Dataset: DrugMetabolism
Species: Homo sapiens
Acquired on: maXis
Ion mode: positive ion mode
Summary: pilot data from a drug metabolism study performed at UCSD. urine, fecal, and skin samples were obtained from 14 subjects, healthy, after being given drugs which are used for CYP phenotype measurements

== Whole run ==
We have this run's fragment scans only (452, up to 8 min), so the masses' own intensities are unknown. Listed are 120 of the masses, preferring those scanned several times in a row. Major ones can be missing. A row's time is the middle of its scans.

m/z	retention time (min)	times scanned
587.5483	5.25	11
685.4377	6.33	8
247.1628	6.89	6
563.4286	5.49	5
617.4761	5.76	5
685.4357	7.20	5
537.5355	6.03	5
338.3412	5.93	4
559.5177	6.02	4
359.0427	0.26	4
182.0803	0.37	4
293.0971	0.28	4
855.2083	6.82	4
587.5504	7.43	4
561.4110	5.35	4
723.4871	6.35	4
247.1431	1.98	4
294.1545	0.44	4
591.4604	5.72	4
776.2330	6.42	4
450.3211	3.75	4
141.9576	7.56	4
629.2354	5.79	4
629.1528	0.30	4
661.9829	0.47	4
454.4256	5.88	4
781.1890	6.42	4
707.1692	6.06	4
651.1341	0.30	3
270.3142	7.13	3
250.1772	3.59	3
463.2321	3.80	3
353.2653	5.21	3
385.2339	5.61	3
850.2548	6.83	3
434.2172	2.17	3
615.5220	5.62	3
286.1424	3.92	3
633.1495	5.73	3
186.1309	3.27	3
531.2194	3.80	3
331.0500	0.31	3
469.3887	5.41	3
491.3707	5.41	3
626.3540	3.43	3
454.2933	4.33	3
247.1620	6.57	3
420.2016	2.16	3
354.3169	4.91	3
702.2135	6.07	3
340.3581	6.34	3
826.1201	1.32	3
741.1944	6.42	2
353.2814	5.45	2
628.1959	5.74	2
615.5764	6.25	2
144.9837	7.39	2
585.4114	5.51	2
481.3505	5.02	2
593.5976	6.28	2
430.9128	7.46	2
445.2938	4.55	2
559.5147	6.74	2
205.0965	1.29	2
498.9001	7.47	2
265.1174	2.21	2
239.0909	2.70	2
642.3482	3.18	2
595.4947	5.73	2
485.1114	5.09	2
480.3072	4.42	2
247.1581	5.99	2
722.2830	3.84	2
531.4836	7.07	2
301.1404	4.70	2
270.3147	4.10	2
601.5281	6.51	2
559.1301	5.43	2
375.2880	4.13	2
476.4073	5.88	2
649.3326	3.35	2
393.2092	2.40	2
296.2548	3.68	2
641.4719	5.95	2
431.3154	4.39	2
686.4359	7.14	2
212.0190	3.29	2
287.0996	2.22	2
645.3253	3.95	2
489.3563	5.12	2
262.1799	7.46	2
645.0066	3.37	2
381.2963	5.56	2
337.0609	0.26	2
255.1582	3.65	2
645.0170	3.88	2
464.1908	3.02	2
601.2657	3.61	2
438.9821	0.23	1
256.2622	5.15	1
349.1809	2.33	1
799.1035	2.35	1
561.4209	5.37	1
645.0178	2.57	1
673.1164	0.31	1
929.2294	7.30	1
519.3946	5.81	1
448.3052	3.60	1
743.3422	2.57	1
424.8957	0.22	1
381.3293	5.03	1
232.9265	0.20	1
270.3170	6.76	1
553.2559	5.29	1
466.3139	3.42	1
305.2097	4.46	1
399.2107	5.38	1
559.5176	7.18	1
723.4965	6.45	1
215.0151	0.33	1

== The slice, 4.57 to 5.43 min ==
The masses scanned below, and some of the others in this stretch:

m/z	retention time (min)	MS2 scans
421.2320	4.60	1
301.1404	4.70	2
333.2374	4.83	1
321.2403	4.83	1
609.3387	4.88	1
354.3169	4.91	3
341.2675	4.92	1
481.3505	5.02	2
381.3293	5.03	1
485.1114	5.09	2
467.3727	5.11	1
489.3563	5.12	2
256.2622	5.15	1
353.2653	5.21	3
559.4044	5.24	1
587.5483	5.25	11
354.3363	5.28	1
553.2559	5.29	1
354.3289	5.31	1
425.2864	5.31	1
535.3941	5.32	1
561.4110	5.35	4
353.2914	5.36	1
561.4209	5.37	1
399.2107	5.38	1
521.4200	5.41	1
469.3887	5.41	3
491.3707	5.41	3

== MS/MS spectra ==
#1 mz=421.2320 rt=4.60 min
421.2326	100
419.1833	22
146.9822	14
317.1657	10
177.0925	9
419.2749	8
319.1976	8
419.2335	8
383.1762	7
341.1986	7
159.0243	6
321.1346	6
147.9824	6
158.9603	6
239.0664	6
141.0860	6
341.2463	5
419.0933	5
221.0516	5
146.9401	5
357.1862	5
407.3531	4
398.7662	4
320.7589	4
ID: Ion formula probably C18H39NaO7P+.

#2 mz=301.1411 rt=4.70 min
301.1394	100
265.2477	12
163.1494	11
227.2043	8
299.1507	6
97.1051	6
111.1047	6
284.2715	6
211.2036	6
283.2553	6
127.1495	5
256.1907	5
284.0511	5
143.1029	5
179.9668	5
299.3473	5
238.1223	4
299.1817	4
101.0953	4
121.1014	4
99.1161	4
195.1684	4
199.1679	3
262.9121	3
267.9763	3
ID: Ion formula probably C16H22NaO4+. A better scan would help confirm this.

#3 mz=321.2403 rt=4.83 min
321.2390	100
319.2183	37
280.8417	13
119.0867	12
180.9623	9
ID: The ion is C20H33O3+. A better scan would help confirm this.

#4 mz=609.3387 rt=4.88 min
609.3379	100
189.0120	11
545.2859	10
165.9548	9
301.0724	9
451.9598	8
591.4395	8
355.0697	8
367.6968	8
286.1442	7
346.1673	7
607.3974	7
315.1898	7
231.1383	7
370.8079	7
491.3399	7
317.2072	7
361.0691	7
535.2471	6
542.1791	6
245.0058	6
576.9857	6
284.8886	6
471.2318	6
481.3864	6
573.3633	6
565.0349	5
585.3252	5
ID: The ion is C34H50NaO8+. This ion alone may not settle the call.

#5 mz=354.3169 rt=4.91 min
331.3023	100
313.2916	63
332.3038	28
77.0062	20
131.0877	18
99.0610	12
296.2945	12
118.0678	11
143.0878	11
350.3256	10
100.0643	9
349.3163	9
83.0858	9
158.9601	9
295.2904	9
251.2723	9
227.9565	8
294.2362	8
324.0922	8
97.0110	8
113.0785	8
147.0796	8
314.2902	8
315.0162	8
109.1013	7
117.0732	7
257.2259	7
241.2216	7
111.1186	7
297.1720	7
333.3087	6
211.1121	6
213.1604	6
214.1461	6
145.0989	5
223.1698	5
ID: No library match. No formula scored well. Small ions: 109.1013 C8H13+, 83.0858 C6H11+.

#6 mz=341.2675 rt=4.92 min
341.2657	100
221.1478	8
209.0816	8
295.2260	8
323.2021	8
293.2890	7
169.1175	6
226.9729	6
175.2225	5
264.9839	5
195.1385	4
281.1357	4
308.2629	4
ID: The ion is C18H38NaO4+. This ion alone may not settle the call.

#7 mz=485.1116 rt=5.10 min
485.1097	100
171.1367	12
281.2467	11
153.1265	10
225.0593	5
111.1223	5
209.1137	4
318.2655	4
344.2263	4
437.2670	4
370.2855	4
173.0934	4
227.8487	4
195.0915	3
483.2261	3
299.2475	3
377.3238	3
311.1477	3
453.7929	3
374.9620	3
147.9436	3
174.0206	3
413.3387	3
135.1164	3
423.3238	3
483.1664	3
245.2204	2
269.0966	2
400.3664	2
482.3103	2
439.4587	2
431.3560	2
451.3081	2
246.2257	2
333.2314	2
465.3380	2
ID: Ion formula probably C23H21F3N2NaO3S+. This ion alone may not settle the call.

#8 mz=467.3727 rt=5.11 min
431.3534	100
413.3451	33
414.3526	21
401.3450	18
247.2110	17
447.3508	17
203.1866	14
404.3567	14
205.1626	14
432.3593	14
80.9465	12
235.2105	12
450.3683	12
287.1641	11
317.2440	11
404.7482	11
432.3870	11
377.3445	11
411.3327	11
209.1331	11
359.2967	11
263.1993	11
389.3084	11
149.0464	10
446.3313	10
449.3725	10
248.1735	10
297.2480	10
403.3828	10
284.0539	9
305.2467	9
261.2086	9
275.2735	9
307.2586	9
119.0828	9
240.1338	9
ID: The ion is C28H51O5+. A better scan would help confirm this.

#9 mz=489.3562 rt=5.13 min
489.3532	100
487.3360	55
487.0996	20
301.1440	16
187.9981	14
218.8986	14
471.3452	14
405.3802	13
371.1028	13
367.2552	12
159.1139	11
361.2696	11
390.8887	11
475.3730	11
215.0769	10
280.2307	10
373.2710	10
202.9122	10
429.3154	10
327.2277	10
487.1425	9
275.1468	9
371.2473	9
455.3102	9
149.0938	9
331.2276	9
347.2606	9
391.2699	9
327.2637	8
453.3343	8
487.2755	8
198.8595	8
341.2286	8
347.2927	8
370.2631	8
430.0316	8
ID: Ion formula probably C30H49O5+. Much of the strong signal is not assigned to this ion.

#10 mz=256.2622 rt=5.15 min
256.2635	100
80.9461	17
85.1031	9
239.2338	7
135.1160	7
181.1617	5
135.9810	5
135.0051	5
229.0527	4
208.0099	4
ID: Ion formula probably C16H34NO+. A better scan would help confirm this.

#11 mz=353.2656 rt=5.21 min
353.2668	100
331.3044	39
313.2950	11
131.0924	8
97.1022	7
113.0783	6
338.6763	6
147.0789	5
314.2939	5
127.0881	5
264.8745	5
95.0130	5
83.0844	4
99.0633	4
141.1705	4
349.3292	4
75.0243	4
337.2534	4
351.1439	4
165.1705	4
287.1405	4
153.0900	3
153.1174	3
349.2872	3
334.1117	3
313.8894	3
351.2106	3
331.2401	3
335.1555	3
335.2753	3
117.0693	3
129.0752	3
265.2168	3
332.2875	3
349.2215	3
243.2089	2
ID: Ion formula probably C19H38NaO4+. This ion alone may not settle the call.

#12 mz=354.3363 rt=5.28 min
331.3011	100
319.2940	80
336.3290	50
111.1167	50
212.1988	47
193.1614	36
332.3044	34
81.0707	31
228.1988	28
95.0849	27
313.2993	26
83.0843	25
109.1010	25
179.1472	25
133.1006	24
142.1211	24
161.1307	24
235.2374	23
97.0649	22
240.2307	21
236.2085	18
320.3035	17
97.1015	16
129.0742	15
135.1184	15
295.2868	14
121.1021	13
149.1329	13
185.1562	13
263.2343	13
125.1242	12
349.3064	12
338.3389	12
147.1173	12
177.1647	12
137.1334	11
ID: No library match. No formula scored well. Small ions: 149.1329 C11H17+, 137.1334 C10H17+, 121.1021 C9H13+, 111.1167 C8H15+, 109.1010 C8H13+, 97.1015 C7H13+, 83.0843 C6H11+, 81.0707 C6H9+.

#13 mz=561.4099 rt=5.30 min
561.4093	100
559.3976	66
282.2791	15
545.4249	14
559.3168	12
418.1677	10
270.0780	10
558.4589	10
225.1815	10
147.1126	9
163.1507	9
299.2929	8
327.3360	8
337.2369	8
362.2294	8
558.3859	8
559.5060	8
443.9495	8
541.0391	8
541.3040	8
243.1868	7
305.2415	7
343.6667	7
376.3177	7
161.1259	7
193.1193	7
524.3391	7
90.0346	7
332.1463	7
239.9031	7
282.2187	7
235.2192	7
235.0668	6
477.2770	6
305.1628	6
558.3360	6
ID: Ion formula probably C32H58NaO6+. A better scan would help confirm this.

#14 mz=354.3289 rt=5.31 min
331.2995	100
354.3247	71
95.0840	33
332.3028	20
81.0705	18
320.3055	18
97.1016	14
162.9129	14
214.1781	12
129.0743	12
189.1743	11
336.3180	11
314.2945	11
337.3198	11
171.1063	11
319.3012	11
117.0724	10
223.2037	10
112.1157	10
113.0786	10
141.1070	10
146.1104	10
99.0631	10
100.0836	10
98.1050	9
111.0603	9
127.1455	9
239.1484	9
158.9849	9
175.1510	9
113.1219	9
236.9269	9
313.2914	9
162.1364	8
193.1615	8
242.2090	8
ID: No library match. No formula scored well. Losses from the precursor: H2O to 336.3180. Small ions: 97.1016 C7H13+, 81.0705 C6H9+.

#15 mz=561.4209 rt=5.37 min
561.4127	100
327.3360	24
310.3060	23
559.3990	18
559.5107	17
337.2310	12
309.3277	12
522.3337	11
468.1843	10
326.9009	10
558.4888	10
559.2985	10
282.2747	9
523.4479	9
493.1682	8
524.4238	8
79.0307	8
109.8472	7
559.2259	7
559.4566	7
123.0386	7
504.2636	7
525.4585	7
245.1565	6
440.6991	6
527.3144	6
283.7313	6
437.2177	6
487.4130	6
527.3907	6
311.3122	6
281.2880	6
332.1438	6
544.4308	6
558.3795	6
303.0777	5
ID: Ion formula probably C34H57O6+. A better scan would help confirm this.

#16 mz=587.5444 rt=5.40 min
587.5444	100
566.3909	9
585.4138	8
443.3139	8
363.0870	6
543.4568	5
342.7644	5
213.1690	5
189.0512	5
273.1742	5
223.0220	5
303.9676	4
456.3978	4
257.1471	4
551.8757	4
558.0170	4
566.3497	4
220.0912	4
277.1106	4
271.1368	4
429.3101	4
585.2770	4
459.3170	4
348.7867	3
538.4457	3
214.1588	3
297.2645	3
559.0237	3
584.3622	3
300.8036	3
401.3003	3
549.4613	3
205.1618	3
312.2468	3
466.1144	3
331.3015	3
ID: The ion is C36H72N2NaO2+. This ion alone may not settle the call.

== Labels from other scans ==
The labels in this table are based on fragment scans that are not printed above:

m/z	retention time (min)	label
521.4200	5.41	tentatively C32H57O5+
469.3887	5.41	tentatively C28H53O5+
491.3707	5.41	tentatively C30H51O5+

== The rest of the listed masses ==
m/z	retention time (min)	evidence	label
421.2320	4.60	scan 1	tentatively C18H39NaO7P+
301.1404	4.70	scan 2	tentatively C16H22NaO4+
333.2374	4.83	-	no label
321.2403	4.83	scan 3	probably C20H33O3+
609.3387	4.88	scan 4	probably C34H50NaO8+
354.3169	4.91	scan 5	no label
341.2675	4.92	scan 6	probably C18H38NaO4+
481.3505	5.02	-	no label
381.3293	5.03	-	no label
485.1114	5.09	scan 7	tentatively C23H21F3N2NaO3S+
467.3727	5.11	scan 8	probably C28H51O5+
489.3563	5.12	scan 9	tentatively C30H49O5+ (the spectrum may be mixed)
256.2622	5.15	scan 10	tentatively C16H34NO+
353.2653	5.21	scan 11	tentatively C19H38NaO4+
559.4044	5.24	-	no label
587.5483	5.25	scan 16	probably C36H72N2NaO2+
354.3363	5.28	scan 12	no label
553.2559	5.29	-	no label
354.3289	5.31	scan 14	no label
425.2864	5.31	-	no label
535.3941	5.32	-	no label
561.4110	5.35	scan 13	tentatively C32H58NaO6+
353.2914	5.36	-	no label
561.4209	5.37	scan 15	tentatively C34H57O6+
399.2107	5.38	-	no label